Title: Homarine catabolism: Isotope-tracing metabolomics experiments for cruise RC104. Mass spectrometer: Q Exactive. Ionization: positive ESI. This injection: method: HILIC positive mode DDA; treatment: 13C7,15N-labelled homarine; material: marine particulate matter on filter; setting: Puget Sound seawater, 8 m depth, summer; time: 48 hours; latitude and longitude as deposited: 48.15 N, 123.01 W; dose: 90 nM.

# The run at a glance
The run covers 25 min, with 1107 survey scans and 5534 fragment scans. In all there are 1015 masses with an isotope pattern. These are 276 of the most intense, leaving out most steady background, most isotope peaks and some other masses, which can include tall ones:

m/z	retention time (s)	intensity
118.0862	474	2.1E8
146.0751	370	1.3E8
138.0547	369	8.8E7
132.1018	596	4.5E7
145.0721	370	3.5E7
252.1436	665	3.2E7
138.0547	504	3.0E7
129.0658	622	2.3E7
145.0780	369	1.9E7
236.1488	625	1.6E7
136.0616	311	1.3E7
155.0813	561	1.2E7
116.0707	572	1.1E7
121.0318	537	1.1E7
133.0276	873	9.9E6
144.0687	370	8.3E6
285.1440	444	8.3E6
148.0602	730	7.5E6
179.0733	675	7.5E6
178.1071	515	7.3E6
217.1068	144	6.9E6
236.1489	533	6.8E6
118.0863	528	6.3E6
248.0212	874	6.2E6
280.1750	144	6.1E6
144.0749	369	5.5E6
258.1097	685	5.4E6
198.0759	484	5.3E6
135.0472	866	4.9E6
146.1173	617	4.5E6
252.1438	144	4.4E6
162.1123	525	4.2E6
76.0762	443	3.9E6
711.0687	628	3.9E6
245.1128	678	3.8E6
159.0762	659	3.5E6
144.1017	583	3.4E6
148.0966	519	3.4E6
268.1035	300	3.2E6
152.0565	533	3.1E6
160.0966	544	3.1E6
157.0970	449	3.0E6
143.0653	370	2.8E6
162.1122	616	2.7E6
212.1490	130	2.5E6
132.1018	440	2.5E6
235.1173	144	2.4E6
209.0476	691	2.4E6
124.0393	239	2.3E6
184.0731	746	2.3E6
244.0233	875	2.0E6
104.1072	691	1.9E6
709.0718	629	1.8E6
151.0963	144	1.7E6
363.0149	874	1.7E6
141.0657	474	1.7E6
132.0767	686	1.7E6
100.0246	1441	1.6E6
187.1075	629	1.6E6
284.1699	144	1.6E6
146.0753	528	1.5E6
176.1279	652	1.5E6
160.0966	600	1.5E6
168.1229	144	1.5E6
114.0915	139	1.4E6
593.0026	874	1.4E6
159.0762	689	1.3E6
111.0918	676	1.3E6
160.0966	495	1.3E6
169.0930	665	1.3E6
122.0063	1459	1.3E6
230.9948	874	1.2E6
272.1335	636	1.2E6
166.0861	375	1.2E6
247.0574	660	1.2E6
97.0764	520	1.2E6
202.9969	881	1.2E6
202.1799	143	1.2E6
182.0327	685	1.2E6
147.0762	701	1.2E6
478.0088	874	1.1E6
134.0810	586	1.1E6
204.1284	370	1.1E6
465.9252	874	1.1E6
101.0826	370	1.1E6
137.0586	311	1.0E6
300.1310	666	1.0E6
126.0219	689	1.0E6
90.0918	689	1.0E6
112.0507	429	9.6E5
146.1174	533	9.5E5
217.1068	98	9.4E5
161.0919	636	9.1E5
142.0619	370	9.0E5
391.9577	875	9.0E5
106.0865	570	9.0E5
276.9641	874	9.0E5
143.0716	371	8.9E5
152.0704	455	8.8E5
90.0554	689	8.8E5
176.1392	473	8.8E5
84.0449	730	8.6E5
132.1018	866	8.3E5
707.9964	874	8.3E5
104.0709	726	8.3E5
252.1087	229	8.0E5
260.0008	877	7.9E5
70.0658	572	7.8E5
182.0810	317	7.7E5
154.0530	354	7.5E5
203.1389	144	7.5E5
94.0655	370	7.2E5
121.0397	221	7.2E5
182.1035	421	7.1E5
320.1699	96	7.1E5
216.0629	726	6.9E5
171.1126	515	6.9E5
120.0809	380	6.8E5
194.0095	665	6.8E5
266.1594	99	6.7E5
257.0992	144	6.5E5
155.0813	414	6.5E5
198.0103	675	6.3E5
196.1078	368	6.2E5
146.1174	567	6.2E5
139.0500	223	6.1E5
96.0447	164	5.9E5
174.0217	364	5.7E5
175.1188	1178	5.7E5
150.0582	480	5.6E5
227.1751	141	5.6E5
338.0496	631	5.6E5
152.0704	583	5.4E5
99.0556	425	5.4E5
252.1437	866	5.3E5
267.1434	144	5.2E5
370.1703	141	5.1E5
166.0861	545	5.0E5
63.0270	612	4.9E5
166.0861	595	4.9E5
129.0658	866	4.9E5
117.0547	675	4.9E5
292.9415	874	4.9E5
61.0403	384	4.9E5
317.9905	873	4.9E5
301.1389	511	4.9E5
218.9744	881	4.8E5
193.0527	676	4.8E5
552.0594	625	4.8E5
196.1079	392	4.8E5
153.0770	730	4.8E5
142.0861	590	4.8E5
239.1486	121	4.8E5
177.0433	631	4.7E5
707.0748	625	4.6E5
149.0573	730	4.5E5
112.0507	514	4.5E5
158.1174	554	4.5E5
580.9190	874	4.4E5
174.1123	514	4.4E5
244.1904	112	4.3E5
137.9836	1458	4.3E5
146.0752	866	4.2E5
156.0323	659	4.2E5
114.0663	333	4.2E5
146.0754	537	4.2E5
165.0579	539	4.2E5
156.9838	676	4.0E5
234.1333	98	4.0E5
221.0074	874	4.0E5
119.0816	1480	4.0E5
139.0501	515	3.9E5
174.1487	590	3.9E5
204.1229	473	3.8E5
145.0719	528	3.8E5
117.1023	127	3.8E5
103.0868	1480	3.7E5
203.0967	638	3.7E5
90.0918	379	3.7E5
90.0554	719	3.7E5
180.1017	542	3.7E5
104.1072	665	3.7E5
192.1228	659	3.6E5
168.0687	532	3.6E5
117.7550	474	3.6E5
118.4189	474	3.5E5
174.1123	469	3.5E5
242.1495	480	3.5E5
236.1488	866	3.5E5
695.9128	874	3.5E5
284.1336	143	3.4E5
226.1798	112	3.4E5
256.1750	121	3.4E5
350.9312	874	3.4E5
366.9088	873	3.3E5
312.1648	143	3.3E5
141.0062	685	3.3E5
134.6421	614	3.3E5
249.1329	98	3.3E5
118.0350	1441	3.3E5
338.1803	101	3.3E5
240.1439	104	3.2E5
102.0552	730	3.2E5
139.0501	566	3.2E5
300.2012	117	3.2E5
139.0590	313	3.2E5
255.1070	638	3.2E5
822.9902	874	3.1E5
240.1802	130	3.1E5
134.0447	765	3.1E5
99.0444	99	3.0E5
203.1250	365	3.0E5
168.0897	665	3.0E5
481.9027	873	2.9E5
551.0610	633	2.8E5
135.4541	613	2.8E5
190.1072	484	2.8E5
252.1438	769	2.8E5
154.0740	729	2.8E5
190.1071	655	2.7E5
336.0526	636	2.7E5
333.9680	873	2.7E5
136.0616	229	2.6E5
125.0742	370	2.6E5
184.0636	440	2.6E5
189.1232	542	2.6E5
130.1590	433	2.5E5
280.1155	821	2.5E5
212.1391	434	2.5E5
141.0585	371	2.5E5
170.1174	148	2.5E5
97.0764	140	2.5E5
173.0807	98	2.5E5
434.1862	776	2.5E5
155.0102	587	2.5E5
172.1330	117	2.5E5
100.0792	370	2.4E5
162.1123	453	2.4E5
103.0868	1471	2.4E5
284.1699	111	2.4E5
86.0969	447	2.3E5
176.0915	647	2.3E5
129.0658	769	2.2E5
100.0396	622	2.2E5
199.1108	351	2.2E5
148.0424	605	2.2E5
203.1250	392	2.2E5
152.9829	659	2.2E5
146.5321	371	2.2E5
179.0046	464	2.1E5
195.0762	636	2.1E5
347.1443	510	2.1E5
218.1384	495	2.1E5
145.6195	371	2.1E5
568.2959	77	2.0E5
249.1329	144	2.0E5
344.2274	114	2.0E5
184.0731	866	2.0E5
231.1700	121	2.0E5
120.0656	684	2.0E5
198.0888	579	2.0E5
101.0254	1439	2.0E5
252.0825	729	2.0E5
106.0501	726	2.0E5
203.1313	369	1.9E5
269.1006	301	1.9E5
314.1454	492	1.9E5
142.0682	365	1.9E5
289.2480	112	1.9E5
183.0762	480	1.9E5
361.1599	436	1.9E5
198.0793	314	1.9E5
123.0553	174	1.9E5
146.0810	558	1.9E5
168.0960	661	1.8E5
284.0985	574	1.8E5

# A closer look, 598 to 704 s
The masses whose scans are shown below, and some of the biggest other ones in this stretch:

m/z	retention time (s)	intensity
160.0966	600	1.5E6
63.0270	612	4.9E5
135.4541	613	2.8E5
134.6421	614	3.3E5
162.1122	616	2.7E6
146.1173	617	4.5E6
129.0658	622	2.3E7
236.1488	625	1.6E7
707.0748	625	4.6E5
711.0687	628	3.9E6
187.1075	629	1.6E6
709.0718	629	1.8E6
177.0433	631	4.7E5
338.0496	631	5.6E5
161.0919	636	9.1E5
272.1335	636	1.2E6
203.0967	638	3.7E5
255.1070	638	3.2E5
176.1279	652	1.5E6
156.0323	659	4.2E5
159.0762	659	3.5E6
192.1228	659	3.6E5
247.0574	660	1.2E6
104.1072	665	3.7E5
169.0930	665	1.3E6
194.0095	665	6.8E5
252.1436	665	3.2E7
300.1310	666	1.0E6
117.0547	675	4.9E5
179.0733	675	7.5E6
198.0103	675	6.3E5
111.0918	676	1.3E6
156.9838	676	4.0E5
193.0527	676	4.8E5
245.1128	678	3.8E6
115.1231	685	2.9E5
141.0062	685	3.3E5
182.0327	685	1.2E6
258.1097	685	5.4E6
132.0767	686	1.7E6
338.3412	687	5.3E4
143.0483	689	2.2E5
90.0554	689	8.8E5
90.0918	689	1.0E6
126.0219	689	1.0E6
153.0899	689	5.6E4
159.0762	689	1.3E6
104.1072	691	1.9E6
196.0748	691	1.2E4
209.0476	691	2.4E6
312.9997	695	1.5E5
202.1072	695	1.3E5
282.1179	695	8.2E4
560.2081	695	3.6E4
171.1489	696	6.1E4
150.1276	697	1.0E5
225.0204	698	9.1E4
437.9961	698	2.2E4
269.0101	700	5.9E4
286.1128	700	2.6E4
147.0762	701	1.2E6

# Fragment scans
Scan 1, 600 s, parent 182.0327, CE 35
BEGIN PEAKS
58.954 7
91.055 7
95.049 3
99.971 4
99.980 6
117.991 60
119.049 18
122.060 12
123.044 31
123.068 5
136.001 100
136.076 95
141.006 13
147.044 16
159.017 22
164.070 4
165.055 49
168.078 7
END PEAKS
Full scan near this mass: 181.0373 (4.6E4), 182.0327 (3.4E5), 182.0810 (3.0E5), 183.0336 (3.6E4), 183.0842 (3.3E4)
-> Not annotated. The spectrum may be mixed.

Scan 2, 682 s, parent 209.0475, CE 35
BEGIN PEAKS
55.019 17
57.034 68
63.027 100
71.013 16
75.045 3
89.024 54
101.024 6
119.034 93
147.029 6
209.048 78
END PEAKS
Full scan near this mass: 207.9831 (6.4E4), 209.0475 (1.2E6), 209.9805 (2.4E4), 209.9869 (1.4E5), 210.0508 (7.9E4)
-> Best ion formula, uncertain: C7H13O5S+. (p = 0.85).
Annotated peaks: 209.048 precursor; 147.029 C5H7O5+; 119.034 C4H7O4+; 101.024 C4H5O3+; 89.024 C3H5O3+; 71.013 C3H3O2+; 63.027 C2H7S+; 57.034 C3H5O+; 55.019 C3H3O+
Chance of each structure for C7H13O5S [M]+: C[S+](C)CC(C(=O)O)C(O)C(=O)O (in silico) (9%); C[S+](C)CC(O)C(O)C(=O)C(=O)O (in silico) (7%); none of these (84%)

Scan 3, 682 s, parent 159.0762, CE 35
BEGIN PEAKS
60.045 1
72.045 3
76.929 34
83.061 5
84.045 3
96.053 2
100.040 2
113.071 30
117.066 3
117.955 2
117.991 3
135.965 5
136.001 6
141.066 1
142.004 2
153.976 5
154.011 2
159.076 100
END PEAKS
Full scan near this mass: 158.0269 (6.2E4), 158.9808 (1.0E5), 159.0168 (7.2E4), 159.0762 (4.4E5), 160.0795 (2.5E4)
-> Likely 5-hydroxyectoine, CC1=NC(C(=O)O)C(O)CN1 (C6H10N2O3, [M+H]+).

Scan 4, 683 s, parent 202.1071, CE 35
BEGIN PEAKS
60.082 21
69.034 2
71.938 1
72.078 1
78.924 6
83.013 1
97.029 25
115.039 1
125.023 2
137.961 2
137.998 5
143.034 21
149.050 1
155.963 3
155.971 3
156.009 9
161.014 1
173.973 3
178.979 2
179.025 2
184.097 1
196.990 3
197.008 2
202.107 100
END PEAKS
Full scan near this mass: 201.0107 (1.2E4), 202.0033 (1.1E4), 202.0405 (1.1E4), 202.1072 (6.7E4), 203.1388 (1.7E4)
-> Best ion formula, uncertain: C9H16NO4+. This ion alone may not settle the call. (p = 0.86).
Annotated peaks: 202.107 precursor; 143.034 C6H7O4+; 125.023 C6H5O3+; 97.029 C5H5O2+; 83.013 C4H3O2+; 69.034 C4H5O+; 60.082 C3H10N+

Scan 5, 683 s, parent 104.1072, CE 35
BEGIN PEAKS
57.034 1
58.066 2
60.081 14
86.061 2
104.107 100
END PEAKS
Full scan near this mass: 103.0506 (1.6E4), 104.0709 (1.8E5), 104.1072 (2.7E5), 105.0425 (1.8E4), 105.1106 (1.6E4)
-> Best ion formula, uncertain: C5H14NO+. (p = 0.89). Likely class: Organonitrogen compounds. Possibly formed in the source.
Annotated peaks: 104.107 precursor; 60.081 C3H10N+; 58.066 C3H8N+; 57.034 C3H5O+

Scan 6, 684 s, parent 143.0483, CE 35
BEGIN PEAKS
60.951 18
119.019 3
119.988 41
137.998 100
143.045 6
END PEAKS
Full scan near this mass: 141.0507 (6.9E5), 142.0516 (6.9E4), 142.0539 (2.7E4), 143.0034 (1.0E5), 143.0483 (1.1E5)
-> The ion is C2H11N2O3S+. This ion alone may not settle the call. Much of the strong signal is not assigned to this ion. The spectrum may be mixed.

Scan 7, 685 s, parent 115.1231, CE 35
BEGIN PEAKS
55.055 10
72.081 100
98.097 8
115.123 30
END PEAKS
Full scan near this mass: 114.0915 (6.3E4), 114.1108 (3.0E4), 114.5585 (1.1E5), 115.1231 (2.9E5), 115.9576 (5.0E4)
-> C6H15N2+; most likely C6H14N2 as [M+H]+. No structure assigned. (p = 0.74).
Annotated peaks: 115.123 precursor; 98.097 C6H12N+; 72.081 C4H10N+; 55.055 C4H7+
Chance of each structure for C6H14N2 [M+H]+: 2,4,5-trimethylimidazolidine, CC1NC(C)C(C)N1 (5%); 2-methyl-1,3-diazepane, CC1NCCCCN1 (4%); N'-ethenylbutane-1,4-diamine, C=CNCCCCN (4%); 2-(aziridin-1-yl)-2-methylpropan-1-amine, CC(C)(CN)N1CC1 (3%); none of these (84%)

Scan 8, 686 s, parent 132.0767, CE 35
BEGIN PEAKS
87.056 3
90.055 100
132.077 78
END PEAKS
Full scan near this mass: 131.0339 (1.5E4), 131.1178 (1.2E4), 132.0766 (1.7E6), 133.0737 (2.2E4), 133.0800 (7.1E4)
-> Likely Creatine, CN(CC(=O)O)C(=N)N (C4H9N3O2, [M+H]+). (p = 0.85).
Annotated peaks: 132.077 precursor; 90.055 C3H8NO2+
Chance of each structure for C4H9N3O2 [M+H]+: Creatine, CN(CC(=O)O)C(=N)N (85%); none of these (15%)

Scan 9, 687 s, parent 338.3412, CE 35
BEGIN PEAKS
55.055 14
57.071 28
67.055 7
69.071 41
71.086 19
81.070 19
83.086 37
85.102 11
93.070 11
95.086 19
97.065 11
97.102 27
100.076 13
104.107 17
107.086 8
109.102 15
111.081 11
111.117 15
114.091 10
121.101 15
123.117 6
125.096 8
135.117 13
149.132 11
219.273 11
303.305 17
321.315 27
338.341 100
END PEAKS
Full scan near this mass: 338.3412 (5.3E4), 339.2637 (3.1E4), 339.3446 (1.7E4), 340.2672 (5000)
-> C22H44NO+; most likely C22H43NO as [M+H]+. No structure assigned. (p = 0.93).
Annotated peaks: 338.341 precursor; 321.315 C22H41O+; 303.305 C22H39+; 149.132 C11H17+; 135.117 C10H15+; 125.096 C8H13O+; 123.117 C9H15+; 121.101 C9H13+; 114.091 C6H12NO+; 111.117 C8H15+; 111.081 C7H11O+; 109.102 C8H13+; 107.086 C8H11+; 104.107 C5H14NO+; 100.076 C5H10NO+; 97.102 C7H13+; 97.065 C6H9O+; 95.086 C7H11+; 93.070 C7H9+; 85.102 C6H13+; 83.086 C6H11+; 81.070 C6H9+; 71.086 C5H11+; 69.071 C5H9+; 67.055 C5H7+; 57.071 C4H9+; 55.055 C4H7+

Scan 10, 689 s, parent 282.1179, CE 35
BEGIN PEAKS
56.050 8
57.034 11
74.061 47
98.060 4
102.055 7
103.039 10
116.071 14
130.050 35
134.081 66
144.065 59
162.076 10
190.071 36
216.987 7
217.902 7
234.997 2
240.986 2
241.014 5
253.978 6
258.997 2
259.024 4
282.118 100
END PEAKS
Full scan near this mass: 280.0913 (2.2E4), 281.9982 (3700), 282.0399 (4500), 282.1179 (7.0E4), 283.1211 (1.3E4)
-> Best ion formula, uncertain: C10H20NO8+. (p = 0.51).
Annotated peaks: 282.118 precursor; 190.071 C7H12NO5+; 162.076 C6H12NO4+; 144.065 C6H10NO3+; 134.081 C5H12NO3+; 130.050 C5H8NO3+; 116.071 C5H10NO2+; 103.039 C4H7O3+; 102.055 C4H8NO2+; 98.060 C5H8NO+; 74.061 C3H8NO+; 57.034 C3H5O+; 56.050 C3H6N+

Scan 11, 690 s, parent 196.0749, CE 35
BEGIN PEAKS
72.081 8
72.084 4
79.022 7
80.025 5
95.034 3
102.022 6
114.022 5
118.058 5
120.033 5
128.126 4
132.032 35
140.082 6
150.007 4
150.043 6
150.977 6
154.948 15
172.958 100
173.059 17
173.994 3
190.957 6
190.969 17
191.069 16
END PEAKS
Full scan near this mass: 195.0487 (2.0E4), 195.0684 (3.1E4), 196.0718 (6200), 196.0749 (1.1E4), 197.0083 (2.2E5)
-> Fragments with one fitting formula: 72.081 C4H10N+. The spectrum may be mixed.

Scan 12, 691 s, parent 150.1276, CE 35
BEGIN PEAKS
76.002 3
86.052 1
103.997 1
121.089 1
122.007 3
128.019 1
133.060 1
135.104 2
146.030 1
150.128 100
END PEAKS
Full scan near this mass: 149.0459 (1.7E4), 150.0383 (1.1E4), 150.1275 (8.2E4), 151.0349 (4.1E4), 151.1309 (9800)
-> The ion is C10H16N+.

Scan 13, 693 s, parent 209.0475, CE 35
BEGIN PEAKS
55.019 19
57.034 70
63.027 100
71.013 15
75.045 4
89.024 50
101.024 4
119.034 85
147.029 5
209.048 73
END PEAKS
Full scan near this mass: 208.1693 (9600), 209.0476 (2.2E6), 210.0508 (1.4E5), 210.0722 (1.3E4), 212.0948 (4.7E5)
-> Best ion formula, uncertain: C7H13O5S+. (p = 0.85).
Annotated peaks: 209.048 precursor; 147.029 C5H7O5+; 119.034 C4H7O4+; 101.024 C4H5O3+; 89.024 C3H5O3+; 71.013 C3H3O2+; 63.027 C2H7S+; 57.034 C3H5O+; 55.019 C3H3O+
Chance of each structure for C7H13O5S [M]+: C[S+](C)CC(C(=O)O)C(O)C(=O)O (in silico) (9%); C[S+](C)CC(O)C(O)C(=O)C(=O)O (in silico) (7%); none of these (84%)

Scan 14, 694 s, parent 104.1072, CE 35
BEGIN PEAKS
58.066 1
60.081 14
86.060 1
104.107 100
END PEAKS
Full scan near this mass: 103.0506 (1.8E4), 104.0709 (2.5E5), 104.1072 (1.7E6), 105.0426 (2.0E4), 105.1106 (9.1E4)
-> The ion is C5H14NO+. Possibly formed in the source. (p = 1.00).
Annotated peaks: 104.107 precursor; 60.081 C3H10N+; 58.066 C3H8N+

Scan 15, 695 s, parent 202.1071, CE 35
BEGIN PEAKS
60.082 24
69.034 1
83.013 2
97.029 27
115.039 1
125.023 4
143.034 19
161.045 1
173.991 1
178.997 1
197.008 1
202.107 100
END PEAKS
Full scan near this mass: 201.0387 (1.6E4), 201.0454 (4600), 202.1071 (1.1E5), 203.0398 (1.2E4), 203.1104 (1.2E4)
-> The ion is C9H16NO4+. (p = 0.99).
Annotated peaks: 202.107 precursor; 143.034 C6H7O4+; 125.023 C6H5O3+; 115.039 C5H7O3+; 97.029 C5H5O2+; 83.013 C4H3O2+; 69.034 C4H5O+; 60.082 C3H10N+
Chance of each structure: [(2R,3R)-2,3-dicarboxycyclopropyl]methyl-trimethylazanium, C[N+](C)(C)CC1C(C(=O)[O-])C1C(=O)O as [M+H]+ (18%); C[N+](C)(C)CCC(=CC(=O)O)C(=O)O as [M]+ (in silico) (4%); none of these (78%)

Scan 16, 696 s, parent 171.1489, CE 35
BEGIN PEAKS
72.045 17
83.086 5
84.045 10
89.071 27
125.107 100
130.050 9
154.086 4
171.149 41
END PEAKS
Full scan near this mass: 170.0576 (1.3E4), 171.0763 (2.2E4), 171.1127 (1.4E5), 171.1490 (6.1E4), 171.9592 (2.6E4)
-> C9H19N2O+; most likely C9H18N2O as [M+H]+. No structure assigned. (p = 0.81) The spectrum may be mixed.
Annotated peaks: 171.149 precursor; 125.107 C7H13N2+; 89.071 C3H9N2O+; 84.045 C4H6NO+; 83.086 C6H11+; 72.045 C3H6NO+

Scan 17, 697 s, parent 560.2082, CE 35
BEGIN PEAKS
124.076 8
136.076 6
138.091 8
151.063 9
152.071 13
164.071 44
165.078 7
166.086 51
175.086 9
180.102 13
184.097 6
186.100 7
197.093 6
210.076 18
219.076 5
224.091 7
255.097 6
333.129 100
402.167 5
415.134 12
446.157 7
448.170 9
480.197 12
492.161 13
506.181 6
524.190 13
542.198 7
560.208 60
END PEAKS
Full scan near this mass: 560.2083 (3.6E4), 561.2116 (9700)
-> Precursor loses 2 H2O to 524.190. Fragments with one fitting formula: 152.071 C8H10NO2+, 138.091 C8H12NO+, 136.076 C8H10NO+, 124.076 C7H10NO+.

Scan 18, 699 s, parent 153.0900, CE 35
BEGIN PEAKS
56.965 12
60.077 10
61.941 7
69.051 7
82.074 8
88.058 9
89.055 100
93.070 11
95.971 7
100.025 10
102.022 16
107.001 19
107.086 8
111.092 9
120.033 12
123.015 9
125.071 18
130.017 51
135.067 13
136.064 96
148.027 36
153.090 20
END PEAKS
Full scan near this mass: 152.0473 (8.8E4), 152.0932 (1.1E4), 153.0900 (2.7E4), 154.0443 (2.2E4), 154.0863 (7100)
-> Precursor loses NH3 to 136.064, C2H4O2 to 93.070. Fragments with one fitting formula: 125.071 C6H9N2O+, 111.092 C6H11N2+, 107.086 C8H11+, 93.070 C7H9+.

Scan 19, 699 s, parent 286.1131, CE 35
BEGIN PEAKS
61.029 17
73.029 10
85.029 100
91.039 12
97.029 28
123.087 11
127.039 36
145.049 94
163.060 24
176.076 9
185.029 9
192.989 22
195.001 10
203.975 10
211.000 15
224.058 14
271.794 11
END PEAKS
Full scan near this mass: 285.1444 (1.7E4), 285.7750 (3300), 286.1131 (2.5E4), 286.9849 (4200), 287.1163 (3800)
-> C9H20NO9+; most likely C9H16O9 as [M+NH4]+. No structure assigned. (p = 0.93).
Annotated peaks: 185.029 C4H9O8+; 163.060 C6H11O5+; 145.049 C6H9O4+; 127.039 C6H7O3+; 97.029 C5H5O2+; 91.039 C3H7O3+; 85.029 C4H5O2+; 73.029 C3H5O2+; 61.029 C2H5O2+

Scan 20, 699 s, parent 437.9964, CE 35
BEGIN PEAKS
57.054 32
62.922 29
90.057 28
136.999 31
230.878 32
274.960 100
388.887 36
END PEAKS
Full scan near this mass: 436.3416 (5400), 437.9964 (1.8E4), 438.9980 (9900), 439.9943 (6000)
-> Likely inorganic or metal-containing ion. (p = 0.65)

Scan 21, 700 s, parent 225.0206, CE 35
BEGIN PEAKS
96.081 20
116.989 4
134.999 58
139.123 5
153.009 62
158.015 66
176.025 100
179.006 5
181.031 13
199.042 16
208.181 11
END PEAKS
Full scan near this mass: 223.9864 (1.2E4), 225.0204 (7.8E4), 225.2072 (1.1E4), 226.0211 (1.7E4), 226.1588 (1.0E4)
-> Precursor loses CO2 to 181.031.

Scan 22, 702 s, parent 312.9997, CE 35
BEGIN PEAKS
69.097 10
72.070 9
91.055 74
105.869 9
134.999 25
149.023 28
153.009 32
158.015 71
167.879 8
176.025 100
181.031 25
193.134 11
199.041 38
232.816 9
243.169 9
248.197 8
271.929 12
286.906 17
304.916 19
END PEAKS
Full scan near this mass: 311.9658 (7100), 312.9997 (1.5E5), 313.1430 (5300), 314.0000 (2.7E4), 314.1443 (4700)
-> Fragments with one fitting formula: 149.023 C8H5O3+, 91.055 C7H7+.

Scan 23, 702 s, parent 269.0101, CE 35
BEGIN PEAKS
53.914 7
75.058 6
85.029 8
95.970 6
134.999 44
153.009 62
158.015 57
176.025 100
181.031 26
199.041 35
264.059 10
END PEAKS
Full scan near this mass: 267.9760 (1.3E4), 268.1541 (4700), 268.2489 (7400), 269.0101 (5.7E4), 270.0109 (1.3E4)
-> Likely metal adduct ion. (p = 0.51)

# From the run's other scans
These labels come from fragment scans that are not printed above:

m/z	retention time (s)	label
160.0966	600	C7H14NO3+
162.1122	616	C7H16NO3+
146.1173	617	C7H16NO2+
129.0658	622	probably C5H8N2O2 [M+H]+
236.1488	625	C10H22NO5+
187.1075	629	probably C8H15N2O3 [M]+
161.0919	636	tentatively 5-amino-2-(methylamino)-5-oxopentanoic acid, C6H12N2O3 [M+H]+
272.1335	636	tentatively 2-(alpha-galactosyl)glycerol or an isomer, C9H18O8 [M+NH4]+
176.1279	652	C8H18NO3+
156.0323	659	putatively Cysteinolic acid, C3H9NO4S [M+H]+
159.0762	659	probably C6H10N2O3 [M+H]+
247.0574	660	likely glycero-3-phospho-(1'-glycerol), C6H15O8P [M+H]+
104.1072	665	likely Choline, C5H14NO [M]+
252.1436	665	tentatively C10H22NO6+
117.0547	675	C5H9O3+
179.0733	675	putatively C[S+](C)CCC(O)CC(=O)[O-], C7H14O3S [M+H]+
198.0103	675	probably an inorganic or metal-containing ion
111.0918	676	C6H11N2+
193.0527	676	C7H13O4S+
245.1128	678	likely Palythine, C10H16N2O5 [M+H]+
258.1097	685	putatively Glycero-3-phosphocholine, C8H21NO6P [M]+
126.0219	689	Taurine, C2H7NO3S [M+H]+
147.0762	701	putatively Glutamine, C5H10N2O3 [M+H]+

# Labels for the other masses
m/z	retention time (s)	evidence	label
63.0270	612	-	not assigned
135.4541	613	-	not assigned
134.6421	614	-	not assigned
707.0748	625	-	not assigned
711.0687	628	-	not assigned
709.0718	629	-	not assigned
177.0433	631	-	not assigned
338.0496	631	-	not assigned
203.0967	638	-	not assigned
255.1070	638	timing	probably [M+H]+ of the molecule that gives 272.1335 (tentatively 2-(alpha-galactosyl)glycerol or an isomer)
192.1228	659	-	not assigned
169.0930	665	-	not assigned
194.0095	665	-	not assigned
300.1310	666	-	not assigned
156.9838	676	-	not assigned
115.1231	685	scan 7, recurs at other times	probably C6H14N2 [M+H]+ (perhaps background, or a peak's tail)
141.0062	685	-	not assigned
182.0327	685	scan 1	not assigned
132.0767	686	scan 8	likely Creatine, C4H9N3O2 [M+H]+
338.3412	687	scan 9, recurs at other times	probably C22H43NO [M+H]+ (perhaps background, or a peak's tail)
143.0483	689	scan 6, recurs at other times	probably C2H11N2O3S+ (the spectrum may be mixed) (perhaps background, or a peak's tail)
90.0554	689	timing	probably an in-source fragment of the molecule that gives 132.0767 (likely Creatine)
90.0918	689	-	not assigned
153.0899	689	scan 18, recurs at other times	not assigned (perhaps background, or a peak's tail)
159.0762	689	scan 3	likely 5-hydroxyectoine, C6H10N2O3 [M+H]+
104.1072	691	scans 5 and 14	tentatively C5H14NO+
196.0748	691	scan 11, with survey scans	probably an isotope peak of 194.0773
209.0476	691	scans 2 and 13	tentatively C7H13O5S+
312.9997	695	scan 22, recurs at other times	not assigned (perhaps background, or a peak's tail)
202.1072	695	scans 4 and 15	tentatively C9H16NO4+
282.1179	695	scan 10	tentatively C10H20NO8+
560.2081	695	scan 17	not assigned
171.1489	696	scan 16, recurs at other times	probably C9H18N2O [M+H]+ (the spectrum may be mixed) (perhaps background, or a peak's tail)
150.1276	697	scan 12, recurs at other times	probably C10H16N+ (perhaps background, or a peak's tail)
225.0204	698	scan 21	not assigned
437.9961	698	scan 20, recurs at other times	probably an inorganic or metal-containing ion (perhaps background, or a peak's tail)
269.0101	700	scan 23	probably a metal adduct ion
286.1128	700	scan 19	probably C9H16O9 [M+NH4]+

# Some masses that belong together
- At 636 s, 2 masses probably come from one molecule, tentatively 2-(alpha-galactosyl)glycerol or an isomer (C9H18O8): 272.1335 [M+NH4]+ and 255.1070 [M+H]+.
- At 686 s, 2 masses probably come from one molecule, likely Creatine (C4H9N3O2): 132.0767 [M+H]+ and 90.0554 fragment.